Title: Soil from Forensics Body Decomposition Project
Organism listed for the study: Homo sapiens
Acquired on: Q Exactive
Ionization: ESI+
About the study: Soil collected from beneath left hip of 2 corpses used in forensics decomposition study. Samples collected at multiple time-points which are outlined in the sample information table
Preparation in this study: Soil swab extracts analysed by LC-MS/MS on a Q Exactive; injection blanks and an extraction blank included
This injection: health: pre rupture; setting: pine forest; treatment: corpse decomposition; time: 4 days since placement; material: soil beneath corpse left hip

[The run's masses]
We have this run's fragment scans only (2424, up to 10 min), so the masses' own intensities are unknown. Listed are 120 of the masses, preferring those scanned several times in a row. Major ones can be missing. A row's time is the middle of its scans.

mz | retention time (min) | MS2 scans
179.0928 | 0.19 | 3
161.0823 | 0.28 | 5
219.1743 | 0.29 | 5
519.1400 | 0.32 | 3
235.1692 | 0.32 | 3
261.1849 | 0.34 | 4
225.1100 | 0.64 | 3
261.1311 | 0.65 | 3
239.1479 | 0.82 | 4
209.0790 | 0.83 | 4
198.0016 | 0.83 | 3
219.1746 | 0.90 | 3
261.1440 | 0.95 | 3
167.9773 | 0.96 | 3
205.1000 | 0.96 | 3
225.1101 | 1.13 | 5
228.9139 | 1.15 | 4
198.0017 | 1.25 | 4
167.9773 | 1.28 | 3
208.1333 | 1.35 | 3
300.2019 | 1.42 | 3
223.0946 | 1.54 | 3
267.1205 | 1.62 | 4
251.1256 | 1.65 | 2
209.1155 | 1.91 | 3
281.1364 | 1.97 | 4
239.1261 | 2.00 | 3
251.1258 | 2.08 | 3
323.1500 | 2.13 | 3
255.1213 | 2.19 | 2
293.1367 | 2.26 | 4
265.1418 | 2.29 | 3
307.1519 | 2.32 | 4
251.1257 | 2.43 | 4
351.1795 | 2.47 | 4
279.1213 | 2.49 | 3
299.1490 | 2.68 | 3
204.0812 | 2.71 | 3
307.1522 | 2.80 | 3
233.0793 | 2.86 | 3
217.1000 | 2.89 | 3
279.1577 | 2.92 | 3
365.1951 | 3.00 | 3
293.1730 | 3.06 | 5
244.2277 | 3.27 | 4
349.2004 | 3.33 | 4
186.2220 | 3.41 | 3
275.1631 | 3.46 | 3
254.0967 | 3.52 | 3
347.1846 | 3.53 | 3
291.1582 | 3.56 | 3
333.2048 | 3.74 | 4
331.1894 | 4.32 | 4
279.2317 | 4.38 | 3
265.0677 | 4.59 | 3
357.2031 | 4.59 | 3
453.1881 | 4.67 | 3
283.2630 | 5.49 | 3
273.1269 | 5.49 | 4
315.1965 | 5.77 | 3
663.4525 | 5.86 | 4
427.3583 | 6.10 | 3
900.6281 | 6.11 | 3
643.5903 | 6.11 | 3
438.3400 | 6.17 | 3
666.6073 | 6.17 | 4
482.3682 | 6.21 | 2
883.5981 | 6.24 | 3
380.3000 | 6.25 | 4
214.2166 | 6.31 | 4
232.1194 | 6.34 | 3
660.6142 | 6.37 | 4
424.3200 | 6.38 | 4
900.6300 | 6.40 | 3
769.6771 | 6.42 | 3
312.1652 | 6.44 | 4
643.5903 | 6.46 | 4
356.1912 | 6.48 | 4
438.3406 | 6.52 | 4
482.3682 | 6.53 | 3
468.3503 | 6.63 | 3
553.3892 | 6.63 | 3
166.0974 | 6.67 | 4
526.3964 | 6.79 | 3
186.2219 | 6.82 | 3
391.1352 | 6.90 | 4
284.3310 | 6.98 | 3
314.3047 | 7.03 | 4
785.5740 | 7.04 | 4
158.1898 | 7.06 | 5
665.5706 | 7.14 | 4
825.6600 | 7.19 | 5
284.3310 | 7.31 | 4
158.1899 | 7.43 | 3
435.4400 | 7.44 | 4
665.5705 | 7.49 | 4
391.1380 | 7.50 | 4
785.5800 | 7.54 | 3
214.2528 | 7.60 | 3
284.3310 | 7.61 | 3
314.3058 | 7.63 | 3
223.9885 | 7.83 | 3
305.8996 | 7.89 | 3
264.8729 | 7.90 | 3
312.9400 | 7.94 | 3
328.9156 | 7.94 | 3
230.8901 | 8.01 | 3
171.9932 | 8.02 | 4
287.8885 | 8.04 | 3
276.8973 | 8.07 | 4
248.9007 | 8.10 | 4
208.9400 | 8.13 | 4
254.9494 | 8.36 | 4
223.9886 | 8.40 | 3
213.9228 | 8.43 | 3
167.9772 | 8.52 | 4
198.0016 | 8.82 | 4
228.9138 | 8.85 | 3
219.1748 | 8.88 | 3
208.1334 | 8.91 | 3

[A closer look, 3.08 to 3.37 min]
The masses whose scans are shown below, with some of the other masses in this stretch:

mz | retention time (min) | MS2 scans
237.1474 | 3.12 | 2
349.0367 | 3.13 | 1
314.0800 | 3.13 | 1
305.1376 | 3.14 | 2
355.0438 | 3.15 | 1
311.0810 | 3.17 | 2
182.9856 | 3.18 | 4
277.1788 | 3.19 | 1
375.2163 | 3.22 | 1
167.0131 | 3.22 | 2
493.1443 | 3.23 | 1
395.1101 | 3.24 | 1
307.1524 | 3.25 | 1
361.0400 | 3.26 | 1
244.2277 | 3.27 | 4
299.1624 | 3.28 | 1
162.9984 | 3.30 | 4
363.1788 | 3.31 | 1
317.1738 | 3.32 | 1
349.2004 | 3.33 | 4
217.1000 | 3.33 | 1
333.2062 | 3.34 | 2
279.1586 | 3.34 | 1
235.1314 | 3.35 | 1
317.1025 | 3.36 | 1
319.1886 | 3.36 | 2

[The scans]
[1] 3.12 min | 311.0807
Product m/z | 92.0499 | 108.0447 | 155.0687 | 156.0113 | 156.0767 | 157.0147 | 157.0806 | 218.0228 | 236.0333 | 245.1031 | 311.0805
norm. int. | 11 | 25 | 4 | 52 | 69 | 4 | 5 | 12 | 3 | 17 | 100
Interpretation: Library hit: Sulfadimethoxine; C12H14N4O4S; [M+H]+; COc1cc(NS(=O)(=O)c2ccc(N)cc2)nc(OC)n1. The isomer Sulfadoxine (COc1ncnc(NS(=O)(=O)c2ccc(N)cc2)c1OC) fits about as well. (Benzenoids > Benzene and substituted derivatives).
Peak formulas, by exact mass:
- m/z 311.0805 C12H15N4O4S+ precursor
- m/z 245.1031 C12H13N4O2+
- m/z 218.0228 C6H8N3O4S+
- m/z 156.0767 C6H10N3O2+
- m/z 156.0113 C6H6NO2S+
- m/z 108.0447 C6H6NO+
- m/z 92.0499 C6H6N+

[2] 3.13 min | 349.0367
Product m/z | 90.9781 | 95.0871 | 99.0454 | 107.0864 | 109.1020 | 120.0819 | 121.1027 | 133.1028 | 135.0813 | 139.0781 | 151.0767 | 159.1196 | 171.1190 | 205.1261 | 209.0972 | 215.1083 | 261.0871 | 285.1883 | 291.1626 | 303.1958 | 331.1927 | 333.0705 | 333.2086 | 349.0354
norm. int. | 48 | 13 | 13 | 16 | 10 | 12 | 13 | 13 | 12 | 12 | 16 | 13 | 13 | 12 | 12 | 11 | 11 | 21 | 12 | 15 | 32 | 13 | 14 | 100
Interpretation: Elutes with scan 1, and the two masses fit one molecule, C12H14N4O4S, as [M+H]+ there and [M+K]+ here. The ion is then C12H14KN4O4S+.

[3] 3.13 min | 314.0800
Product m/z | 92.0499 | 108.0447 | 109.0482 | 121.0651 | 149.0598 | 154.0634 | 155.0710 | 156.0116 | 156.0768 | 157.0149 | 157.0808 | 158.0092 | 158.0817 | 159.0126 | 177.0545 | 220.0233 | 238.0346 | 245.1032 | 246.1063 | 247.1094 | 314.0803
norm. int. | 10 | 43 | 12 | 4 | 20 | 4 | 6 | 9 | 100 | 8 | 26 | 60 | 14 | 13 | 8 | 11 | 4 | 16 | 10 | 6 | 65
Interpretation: Ranked ion formulas (unconfirmed): C12H16N3O5S+ 0.14. By mass alone: 92.0499 C6H6N+.

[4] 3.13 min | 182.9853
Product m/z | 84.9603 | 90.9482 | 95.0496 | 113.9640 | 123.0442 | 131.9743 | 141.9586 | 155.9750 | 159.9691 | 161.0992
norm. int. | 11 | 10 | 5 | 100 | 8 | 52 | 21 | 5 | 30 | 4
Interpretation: Likely inorganic or metal-containing ion. (p = 0.80)

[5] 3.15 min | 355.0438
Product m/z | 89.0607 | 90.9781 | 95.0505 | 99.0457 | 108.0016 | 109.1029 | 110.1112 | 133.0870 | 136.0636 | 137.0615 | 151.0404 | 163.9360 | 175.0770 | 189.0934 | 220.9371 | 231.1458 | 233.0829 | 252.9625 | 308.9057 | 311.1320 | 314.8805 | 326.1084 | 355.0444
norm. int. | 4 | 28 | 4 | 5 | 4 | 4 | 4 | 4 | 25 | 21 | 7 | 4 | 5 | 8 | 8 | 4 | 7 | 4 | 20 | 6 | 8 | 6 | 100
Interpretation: Comes out with scan 1, and together they fit one molecule, C12H14N4O4S, as [M+H]+ there and [M+2Na-H]+ here. Without that clue: By mass alone: 133.0870 C6H13O3+, 95.0505 C6H7O+, 89.0607 C4H9O2+.

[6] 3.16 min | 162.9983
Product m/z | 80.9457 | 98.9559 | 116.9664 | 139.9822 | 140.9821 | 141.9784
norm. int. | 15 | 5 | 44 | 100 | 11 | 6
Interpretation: Likely inorganic or metal-containing ion. (p = 0.80)

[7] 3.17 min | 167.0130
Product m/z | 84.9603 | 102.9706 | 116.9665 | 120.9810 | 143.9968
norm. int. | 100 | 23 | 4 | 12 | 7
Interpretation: Likely inorganic or metal-containing ion. (p = 0.80)

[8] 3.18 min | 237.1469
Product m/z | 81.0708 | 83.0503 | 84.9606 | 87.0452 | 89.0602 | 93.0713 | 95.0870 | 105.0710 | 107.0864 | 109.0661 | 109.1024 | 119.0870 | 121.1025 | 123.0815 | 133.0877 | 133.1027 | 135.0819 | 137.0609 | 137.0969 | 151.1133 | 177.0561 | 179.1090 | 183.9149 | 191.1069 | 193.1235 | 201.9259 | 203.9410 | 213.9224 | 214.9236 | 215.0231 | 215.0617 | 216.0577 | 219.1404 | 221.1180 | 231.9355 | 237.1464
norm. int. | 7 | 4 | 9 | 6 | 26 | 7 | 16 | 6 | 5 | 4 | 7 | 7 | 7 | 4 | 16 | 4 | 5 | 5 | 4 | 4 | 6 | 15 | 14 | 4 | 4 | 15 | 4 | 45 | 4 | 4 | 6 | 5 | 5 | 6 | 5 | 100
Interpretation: By mass alone: 109.1024 C8H13+, 89.0602 C4H9O2+, 87.0452 C4H7O2+, 83.0503 C5H7O+, 81.0708 C6H9+. Commonly read as 89.0602 (polyethylene glycol unit), though other structures fit.

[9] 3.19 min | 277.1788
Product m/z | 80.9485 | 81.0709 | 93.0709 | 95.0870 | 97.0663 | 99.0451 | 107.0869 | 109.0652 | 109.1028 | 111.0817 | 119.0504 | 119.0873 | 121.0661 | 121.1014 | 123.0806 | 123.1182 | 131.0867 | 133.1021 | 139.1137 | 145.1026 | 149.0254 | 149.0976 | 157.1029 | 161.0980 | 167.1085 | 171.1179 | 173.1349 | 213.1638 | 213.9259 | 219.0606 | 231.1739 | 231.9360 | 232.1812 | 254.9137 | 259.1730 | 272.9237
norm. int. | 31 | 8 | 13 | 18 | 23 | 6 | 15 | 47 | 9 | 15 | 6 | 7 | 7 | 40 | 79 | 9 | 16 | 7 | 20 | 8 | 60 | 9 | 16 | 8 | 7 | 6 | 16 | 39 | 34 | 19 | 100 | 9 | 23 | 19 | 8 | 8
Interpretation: Precursor loses CH2O2 to 231.1739, CH2O2 + H2O to 213.1638. By mass alone: 171.1179 C13H15+, 133.1021 C10H13+, 123.1182 C9H15+, 121.1014 C9H13+, 111.0817 C7H11O+, 107.0869 C8H11+, 99.0451 C5H7O2+, 93.0709 C7H9+, 81.0709 C6H9+.

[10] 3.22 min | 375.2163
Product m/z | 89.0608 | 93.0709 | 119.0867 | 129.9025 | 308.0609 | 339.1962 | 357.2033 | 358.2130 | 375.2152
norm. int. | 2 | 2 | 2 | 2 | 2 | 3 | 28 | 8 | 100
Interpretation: [M+Na]+ of C20H32O5; a weak lead is Prostaglandin E2, CCCCCC(O)C=CC1C(O)CC(=O)C1CC=CCCCC(=O)O or something close to it. A better scan would help confirm this. (p = 0.55).
Possible structures for C20H32O5 [M+Na]+ (probability):
- Prostaglandin E2, CCCCCC(O)C=CC1C(O)CC(=O)C1CC=CCCCC(=O)O 0.35
- PGI2, CCCCCC(O)C=CC1C(O)CC2OC(=CCCCC(=O)O)CC21 0.25
- Prostaglandin H2, CCCCCC(O)C=CC1C2CC(OO2)C1CC=CCCCC(=O)O 0.07
- other 0.33
Peak formulas, by exact mass:
- m/z 375.2152 C20H32NaO5+ precursor
- m/z 358.2130 C20H31NaO4+•
- m/z 357.2033 C20H30NaO4+
- m/z 119.0867 C9H11+
- m/z 93.0709 C7H9+

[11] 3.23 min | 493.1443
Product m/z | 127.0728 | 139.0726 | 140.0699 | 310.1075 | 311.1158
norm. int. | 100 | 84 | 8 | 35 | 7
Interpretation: Ranked ion formulas (unconfirmed): C20H26N2NaO11+ 0.12.

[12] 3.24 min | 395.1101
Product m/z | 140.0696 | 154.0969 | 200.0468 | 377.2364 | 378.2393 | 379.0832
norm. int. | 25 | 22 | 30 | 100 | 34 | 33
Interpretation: Best ion formula, uncertain: C20H20NaO7+. A better scan would help confirm this.

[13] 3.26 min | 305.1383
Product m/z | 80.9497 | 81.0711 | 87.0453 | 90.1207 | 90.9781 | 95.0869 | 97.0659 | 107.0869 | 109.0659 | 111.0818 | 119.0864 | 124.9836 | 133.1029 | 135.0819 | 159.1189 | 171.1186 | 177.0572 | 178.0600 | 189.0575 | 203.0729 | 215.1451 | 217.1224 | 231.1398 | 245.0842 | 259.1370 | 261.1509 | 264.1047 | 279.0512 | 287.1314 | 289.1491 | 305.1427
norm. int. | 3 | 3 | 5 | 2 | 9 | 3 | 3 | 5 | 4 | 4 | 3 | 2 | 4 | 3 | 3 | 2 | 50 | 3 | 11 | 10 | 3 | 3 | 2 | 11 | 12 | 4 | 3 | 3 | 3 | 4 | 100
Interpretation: By mass alone: 135.0819 C9H11O+, 119.0864 C9H11+, 111.0818 C7H11O+, 109.0659 C7H9O+, 107.0869 C8H11+, 97.0659 C6H9O+, 95.0869 C7H11+, 87.0453 C4H7O2+, 81.0711 C6H9+.

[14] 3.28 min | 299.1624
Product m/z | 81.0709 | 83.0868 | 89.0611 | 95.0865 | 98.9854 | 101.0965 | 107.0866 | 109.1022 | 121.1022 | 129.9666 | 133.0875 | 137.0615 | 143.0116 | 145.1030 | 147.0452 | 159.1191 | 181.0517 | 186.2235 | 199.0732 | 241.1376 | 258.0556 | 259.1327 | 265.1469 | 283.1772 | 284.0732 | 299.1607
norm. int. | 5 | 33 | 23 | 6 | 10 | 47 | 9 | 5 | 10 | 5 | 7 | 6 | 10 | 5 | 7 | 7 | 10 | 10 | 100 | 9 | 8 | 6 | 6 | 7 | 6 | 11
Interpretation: [M+H]+ of C12H27O6P, probably Bis(2-butoxyethyl) hydrogen phosphate, CCCCOCCOP(=O)(O)OCCOCCCC. (p = 0.73).
Possible structures for C12H27O6P [M+H]+ (probability):
- Bis(2-butoxyethyl) hydrogen phosphate, CCCCOCCOP(=O)(O)OCCOCCCC 0.73
- other 0.27
Peak formulas, by exact mass:
- m/z 299.1607 C12H28O6P+ precursor
- m/z 259.1327 C9H24O6P+
- m/z 199.0732 C6H16O5P+ from *OP(=O)(O)OCCOCCCC
- m/z 143.0116 C2H8O5P+
- m/z 121.1022 C9H13+
- m/z 109.1022 C8H13+
- m/z 107.0866 C8H11+
- m/z 101.0965 C6H13O+ from *CCOCCCC
- m/z 98.9854 H4O4P+
- m/z 95.0865 C7H11+
- m/z 83.0868 C6H11+
- m/z 81.0709 C6H9+

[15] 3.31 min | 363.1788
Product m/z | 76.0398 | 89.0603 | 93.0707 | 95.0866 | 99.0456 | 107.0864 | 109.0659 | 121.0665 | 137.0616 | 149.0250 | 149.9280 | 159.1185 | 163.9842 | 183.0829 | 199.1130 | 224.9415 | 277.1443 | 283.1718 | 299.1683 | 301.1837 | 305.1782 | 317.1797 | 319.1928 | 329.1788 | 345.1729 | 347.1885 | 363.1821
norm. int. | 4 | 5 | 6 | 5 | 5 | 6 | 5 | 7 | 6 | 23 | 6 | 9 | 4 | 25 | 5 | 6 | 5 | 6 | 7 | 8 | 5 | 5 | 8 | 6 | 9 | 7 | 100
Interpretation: Best ion formula, uncertain: C20H27O6+. The call may need more than this one scan.

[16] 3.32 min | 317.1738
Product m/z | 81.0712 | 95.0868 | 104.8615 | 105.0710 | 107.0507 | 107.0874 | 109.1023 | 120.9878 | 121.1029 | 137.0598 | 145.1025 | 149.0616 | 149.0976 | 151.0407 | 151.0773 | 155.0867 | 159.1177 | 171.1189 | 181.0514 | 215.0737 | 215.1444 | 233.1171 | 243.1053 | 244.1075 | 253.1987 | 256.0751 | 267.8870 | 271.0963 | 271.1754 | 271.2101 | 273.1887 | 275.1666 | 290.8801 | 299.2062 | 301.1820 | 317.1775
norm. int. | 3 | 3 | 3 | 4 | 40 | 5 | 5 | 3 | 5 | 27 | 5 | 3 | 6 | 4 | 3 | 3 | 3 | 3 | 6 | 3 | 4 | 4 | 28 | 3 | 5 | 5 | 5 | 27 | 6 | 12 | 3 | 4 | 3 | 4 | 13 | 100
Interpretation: By mass alone: 159.1177 C12H15+, 155.0867 C12H11+, 149.0976 C10H13O+, 145.1025 C11H13+, 109.1023 C8H13+, 105.0710 C8H9+, 95.0868 C7H11+, 81.0712 C6H9+.

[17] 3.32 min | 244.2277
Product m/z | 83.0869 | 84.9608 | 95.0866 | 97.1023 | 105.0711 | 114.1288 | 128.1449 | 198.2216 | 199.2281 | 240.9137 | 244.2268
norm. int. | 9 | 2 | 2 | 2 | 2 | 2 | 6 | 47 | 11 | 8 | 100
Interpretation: Likely formula C14H29NO2 ([M+H]+, ion C14H30NO2+). (p = 0.82). Likely class: Carboxylic acids and derivatives.
Possible structures for C14H29NO2 [M+H]+ (probability):
- CCCCCCCCNC(C(=O)O)C(C)CC 0.24
- 2-Amino-tetradecanoic acid, CCCCCCCCCCCCC(N)C(=O)O 0.05
- CCCCCCNC(CCCCCC)C(=O)O (in silico) 0.03
- CCCCCCCNC(CCCCC)C(=O)O (in silico) 0.03
- other 0.65
Peak formulas, by exact mass:
- m/z 244.2268 C14H30NO2+ precursor
- m/z 198.2216 C13H28N+
- m/z 128.1449 C8H18N+
- m/z 114.1288 C7H16N+
- m/z 105.0711 C8H9+
- m/z 97.1023 C7H13+
- m/z 95.0866 C7H11+
- m/z 83.0869 C6H11+

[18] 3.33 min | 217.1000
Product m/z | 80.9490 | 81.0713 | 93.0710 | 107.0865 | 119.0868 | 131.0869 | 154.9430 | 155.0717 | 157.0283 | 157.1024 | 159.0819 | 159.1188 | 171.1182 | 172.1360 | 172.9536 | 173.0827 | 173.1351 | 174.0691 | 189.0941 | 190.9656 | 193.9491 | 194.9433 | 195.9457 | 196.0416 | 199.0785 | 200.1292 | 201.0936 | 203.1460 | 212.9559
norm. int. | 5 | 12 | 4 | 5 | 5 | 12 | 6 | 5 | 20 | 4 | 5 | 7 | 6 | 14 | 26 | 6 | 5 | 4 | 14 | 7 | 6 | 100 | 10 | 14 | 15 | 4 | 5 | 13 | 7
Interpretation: By mass alone: 131.0869 C10H11+, 119.0868 C9H11+, 81.0713 C6H9+.

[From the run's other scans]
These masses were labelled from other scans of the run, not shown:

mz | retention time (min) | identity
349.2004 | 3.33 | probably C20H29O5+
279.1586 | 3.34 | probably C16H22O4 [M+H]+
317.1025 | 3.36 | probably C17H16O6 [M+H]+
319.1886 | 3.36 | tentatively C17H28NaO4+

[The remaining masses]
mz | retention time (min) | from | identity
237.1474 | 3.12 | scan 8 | no label
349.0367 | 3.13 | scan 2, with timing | probably [M+K]+ of the molecule that gives 311.0810 (putatively Sulfadimethoxine or an isomer), often an added standard
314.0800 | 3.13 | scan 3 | no label
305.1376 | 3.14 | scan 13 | no label
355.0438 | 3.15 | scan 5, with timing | probably [M+2Na-H]+ of the molecule that gives 311.0810 (putatively Sulfadimethoxine or an isomer), often an added standard
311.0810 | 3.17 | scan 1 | putatively Sulfadimethoxine or an isomer, C12H14N4O4S [M+H]+, often an added standard
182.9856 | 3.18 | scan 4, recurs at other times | probably an inorganic or metal-containing ion (perhaps background, or a peak's tail)
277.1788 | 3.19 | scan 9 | no label
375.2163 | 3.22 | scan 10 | tentatively Prostaglandin E2 or an isomer, C20H32O5 [M+Na]+
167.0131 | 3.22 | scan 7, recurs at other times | probably an inorganic or metal-containing ion (perhaps background, or a peak's tail)
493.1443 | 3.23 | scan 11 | no label
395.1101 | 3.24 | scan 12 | tentatively C20H20NaO7+
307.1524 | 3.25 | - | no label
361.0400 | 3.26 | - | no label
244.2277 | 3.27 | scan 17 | probably C14H29NO2 [M+H]+
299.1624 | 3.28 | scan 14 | likely Bis(2-butoxyethyl) hydrogen phosphate, C12H27O6P [M+H]+, usually a lab contaminant
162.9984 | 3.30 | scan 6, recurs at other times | probably an inorganic or metal-containing ion (perhaps background, or a peak's tail)
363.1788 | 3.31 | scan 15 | tentatively C20H27O6+
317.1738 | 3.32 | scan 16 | no label
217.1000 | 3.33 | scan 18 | no label
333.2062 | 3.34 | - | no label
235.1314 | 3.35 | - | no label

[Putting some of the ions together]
- At 3.17 min, 3 masses probably come from one molecule, putatively Sulfadimethoxine or an isomer (C12H14N4O4S), often an added standard: 311.0810 [M+H]+, 349.0367 [M+K]+ and 355.0438 [M+2Na-H]+.